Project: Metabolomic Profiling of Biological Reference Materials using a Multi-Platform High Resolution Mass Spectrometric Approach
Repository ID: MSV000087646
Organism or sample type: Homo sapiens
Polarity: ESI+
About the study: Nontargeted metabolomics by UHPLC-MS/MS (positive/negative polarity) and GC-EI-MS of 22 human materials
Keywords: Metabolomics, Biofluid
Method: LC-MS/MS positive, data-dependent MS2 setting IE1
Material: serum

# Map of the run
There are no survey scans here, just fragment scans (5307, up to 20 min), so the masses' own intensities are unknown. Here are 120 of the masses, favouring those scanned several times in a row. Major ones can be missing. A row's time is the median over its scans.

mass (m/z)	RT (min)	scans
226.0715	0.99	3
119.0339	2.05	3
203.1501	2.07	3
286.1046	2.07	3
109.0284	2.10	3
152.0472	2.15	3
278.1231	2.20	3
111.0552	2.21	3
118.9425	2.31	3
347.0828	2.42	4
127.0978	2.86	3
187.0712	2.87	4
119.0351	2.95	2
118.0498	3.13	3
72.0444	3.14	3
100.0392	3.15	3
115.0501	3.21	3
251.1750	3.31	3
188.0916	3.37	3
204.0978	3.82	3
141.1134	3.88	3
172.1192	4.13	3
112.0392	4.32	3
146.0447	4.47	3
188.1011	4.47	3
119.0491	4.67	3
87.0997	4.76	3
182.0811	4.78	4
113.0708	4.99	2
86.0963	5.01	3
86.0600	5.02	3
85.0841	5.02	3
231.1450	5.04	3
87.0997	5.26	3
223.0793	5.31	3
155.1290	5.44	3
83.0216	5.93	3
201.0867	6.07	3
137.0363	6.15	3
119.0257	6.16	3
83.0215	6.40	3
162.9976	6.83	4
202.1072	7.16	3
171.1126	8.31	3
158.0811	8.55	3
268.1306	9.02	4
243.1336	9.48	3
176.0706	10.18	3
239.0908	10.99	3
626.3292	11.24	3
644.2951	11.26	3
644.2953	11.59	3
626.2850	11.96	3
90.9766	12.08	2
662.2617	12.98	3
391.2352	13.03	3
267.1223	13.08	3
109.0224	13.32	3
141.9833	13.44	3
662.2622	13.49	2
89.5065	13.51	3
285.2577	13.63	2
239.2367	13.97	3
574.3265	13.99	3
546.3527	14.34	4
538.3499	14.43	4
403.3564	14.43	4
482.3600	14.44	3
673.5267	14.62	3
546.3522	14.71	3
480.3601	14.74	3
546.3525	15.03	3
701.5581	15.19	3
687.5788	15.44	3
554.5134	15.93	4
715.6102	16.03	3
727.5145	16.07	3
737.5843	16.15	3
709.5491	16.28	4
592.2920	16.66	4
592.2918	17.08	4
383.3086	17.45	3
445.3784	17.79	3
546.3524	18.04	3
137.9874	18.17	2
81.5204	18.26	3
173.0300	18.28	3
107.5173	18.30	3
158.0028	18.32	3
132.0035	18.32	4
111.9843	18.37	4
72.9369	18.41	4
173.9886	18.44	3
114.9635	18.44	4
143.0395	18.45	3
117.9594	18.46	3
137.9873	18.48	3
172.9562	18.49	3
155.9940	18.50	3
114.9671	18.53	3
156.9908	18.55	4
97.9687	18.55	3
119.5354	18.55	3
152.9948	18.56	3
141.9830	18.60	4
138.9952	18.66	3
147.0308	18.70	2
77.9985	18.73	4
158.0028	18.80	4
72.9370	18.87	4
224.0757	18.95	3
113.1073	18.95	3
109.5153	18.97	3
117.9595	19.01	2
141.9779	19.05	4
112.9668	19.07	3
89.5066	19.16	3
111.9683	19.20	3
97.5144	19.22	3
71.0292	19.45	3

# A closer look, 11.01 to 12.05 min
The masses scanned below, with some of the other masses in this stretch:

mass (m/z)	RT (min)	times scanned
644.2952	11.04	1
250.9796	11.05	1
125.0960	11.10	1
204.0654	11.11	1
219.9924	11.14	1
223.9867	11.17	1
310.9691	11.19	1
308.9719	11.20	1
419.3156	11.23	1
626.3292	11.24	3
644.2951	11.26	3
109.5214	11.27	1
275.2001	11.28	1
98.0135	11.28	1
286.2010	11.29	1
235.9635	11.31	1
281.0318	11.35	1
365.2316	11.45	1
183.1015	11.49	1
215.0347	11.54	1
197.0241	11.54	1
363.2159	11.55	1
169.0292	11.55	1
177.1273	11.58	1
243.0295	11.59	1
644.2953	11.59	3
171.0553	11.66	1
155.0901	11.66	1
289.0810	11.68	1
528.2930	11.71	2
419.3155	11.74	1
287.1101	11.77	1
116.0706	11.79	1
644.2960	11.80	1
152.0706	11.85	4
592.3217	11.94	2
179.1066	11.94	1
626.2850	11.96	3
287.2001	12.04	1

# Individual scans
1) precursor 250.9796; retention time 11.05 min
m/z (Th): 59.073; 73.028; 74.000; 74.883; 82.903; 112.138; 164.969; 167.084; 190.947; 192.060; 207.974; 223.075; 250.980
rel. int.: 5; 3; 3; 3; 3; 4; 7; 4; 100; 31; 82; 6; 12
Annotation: Reads as inorganic or metal-containing ion.

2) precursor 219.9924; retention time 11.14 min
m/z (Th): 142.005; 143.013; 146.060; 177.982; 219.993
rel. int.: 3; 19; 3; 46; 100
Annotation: Ion C8H8Cl2NO2+, likely [M+H]+ of C8H7Cl2NO2; structure open.
Peak assignments:
- m/z 219.993 C8H8Cl2NO2+ precursor
- m/z 177.982 C6H6Cl2NO+
- m/z 143.013 C6H6ClNO+•
- m/z 142.005 C6H5ClNO+
Structure candidates for C8H7Cl2NO2 [M+H]+, most likely first:
- N-(3,5-dichloro-4-hydroxyphenyl)acetamide, CC(=O)Nc1cc(Cl)c(O)c(Cl)c1 (0.46)
- N-(2,5-dichloro-4-hydroxyphenyl)acetamide, CC(=O)Nc1cc(Cl)c(O)cc1Cl (0.03)
- none of these (0.51)

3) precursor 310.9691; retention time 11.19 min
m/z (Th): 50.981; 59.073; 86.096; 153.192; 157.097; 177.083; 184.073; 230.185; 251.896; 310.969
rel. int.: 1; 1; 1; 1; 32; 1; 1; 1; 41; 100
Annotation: Precursor loses C3H9N to 251.896. No confident formula. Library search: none.

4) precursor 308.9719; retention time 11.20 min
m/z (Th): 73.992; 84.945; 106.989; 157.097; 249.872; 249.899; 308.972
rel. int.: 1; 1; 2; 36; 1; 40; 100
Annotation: Precursor loses C3H9N to 249.899. No confident formula. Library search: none.

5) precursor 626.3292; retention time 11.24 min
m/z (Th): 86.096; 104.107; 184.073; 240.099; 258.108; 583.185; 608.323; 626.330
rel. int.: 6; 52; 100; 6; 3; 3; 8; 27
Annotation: Ion C28H53NO12P+, likely [M+H]+ of C28H52NO12P; structure open.
Peak assignments:
- m/z 626.330 C28H53NO12P+ precursor
- m/z 240.099 C8H19NO5P+
- m/z 184.073 C5H15NO4P+
- m/z 104.107 C5H14NO+
- m/z 86.096 C5H12N+

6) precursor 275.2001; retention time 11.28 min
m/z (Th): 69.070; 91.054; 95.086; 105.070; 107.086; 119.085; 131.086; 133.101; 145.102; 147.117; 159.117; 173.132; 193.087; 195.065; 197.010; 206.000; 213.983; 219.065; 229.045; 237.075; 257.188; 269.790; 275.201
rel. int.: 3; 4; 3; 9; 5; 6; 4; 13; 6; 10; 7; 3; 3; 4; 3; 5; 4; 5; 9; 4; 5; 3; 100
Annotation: The ion is C18H27O2+.
Peak assignments:
- m/z 275.201 C18H27O2+ precursor
- m/z 173.132 C13H17+
- m/z 159.117 C12H15+
- m/z 147.117 C11H15+
- m/z 145.102 C11H13+
- m/z 133.101 C10H13+
- m/z 131.086 C10H11+
- m/z 119.085 C9H11+
- m/z 107.086 C8H11+
- m/z 105.070 C8H9+
- m/z 95.086 C7H11+
- m/z 91.054 C7H7+
- m/z 69.070 C5H9+

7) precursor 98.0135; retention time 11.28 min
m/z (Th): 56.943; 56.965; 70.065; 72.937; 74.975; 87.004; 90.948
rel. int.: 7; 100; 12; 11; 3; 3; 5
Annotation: Reads as inorganic or metal-containing ion.

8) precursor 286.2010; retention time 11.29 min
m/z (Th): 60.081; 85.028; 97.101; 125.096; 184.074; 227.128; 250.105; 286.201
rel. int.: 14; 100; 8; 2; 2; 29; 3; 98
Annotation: Lipid: CAR 8:1 (C15H27NO4, [M+H]+).
Peak assignments:
- m/z 286.201 C15H28NO4+ precursor
- m/z 227.128 C12H19O4+
- m/z 97.101 C7H13+
- m/z 85.028 C4H5O2+
- m/z 60.081 C3H10N+

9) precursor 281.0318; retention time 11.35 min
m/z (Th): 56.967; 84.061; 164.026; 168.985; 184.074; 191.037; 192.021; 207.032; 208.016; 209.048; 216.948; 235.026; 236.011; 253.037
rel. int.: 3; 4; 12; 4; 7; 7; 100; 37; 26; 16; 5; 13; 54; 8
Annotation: The ion is C12H10ClN2O4+.
Peak assignments:
- m/z 253.037 C11H10ClN2O3+
- m/z 236.011 C11H7ClNO3+
- m/z 235.026 C11H8ClN2O2+
- m/z 209.048 C10H10ClN2O+
- m/z 208.016 C10H7ClNO2+
- m/z 207.032 C10H8ClN2O+
- m/z 192.021 C10H7ClNO+
- m/z 191.037 C10H8ClN2+
- m/z 164.026 C9H7ClN+
Structure candidates for C12H9ClN2O4 [M+H]+, most likely first:
- O=C1NC2(C(=O)O)CCC(=O)N2c2ccc(Cl)cc21 (0.10)
- none of these (0.90)

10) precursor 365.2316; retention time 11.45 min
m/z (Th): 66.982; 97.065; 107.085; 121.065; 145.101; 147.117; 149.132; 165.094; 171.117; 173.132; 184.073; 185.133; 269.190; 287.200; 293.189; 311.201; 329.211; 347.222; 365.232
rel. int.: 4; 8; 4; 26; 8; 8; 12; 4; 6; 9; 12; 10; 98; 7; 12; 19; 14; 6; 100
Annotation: Tentative composition C21H33O5+. Class: Steroids and steroid derivatives.
Peak assignments:
- m/z 365.232 C21H33O5+ precursor
- m/z 347.222 C21H31O4+
- m/z 329.211 C21H29O3+
- m/z 311.201 C21H27O2+
- m/z 293.189 C21H25O+
- m/z 287.200 C19H27O2+
- m/z 269.190 C19H25O+
- m/z 185.133 C14H17+
- m/z 173.132 C13H17+
- m/z 171.117 C13H15+
- m/z 149.132 C11H17+
- m/z 147.117 C11H15+
- m/z 145.101 C11H13+
- m/z 121.065 C8H9O+
- m/z 107.085 C8H11+
- m/z 97.065 C6H9O+

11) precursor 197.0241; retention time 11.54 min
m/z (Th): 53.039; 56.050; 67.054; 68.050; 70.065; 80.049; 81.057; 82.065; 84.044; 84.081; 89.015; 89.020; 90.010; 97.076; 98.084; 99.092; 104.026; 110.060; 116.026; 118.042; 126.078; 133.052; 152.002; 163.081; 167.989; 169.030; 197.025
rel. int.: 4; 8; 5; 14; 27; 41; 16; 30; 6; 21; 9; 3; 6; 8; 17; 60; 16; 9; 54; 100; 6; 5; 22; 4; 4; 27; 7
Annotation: The ion is C6H11Cl2N2O+. This ion alone may not settle the call.
Peak assignments:
- m/z 197.025 C6H11Cl2N2O+ precursor
- m/z 169.030 C5H11Cl2N2+
- m/z 152.002 C5H8Cl2N+
- m/z 133.052 C5H10ClN2+
- m/z 118.042 C5H9ClN+
- m/z 116.026 C5H7ClN+
- m/z 104.026 C4H7ClN+
- m/z 99.092 C5H11N2+
- m/z 97.076 C5H9N2+
- m/z 90.010 C3H5ClN+
- m/z 89.015 C4H6Cl+
- m/z 84.081 C5H10N+
- m/z 84.044 C4H6NO+
- m/z 82.065 C5H8N+
- m/z 80.049 C5H6N+
- m/z 70.065 C4H8N+
- m/z 68.050 C4H6N+
- m/z 67.054 C5H7+
- m/z 56.050 C3H6N+
- m/z 53.039 C4H5+

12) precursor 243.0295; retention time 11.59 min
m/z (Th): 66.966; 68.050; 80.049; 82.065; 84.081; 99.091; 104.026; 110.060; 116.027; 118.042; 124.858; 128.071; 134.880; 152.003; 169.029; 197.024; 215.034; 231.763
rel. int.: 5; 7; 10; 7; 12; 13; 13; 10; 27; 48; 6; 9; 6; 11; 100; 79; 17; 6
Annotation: Precursor loses CO to 215.034, CH2O2 to 197.024, C2H2O3 to 169.029. Small ions: 110.060 C6H8NO+, 82.065 C5H8N+, 80.049 C5H6N+, 68.050 C4H6N+. No confident formula. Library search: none.

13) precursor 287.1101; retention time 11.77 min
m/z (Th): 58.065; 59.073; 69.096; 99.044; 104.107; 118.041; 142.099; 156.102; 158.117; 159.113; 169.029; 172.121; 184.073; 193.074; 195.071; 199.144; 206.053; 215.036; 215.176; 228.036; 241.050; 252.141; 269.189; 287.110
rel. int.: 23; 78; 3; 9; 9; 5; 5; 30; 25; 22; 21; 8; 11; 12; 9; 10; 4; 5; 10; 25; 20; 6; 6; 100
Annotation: Precursor loses C3H9N to 228.036. Small ions: 156.102 C8H14NO2+, 104.107 C5H14NO+, 99.044 C5H7O2+, 58.065 C3H8N+. No confident formula. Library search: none.

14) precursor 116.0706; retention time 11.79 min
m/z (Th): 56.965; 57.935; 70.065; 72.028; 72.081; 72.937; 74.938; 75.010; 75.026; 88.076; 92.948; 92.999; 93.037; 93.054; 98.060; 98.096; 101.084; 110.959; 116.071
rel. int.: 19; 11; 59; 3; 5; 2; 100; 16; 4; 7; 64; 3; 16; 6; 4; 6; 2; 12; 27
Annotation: The ion is C5H10NO2+. Some main peaks are unassigned, so the spectrum may be mixed.

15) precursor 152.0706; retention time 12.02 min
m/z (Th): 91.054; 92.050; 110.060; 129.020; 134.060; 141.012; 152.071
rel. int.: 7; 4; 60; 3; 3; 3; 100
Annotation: The ion is C8H10NO2+.
Peak assignments:
- m/z 152.071 C8H10NO2+ precursor
- m/z 134.060 C8H8NO+
- m/z 110.060 C6H8NO+
- m/z 92.050 C6H6N+
- m/z 91.054 C7H7+

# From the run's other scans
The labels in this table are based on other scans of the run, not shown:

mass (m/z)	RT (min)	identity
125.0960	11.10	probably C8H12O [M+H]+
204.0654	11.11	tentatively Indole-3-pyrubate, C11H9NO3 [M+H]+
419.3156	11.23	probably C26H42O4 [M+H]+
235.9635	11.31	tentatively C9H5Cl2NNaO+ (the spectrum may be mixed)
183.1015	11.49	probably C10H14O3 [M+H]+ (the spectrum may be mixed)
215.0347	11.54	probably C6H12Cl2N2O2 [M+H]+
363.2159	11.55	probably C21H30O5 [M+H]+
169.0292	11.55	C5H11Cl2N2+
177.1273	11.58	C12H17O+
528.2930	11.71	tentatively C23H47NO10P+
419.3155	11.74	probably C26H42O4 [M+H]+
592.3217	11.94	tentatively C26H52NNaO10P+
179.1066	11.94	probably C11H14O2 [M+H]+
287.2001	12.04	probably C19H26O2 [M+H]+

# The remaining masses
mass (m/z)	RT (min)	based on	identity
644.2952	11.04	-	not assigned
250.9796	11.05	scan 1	probably an inorganic or metal-containing ion
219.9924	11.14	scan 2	probably C8H7Cl2NO2 [M+H]+
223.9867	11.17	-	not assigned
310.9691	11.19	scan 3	not assigned
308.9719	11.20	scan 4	not assigned
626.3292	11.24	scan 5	probably C28H52NO12P [M+H]+
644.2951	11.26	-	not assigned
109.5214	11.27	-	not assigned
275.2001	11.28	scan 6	C18H27O2+
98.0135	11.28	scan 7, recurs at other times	probably an inorganic or metal-containing ion (perhaps background, or a peak's tail)
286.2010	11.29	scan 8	CAR 8:1, C15H27NO4 [M+H]+
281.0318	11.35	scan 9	C12H10ClN2O4+
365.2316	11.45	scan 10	tentatively C21H33O5+
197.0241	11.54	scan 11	probably C6H11Cl2N2O+
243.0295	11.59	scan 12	not assigned
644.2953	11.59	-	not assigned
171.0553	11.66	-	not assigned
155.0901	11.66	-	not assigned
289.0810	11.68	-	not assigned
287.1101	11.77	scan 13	not assigned
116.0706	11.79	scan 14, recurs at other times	probably C5H10NO2+ (the spectrum may be mixed) (perhaps background, or a peak's tail)
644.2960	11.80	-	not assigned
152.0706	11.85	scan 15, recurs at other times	C8H10NO2+ (perhaps background, or a peak's tail)
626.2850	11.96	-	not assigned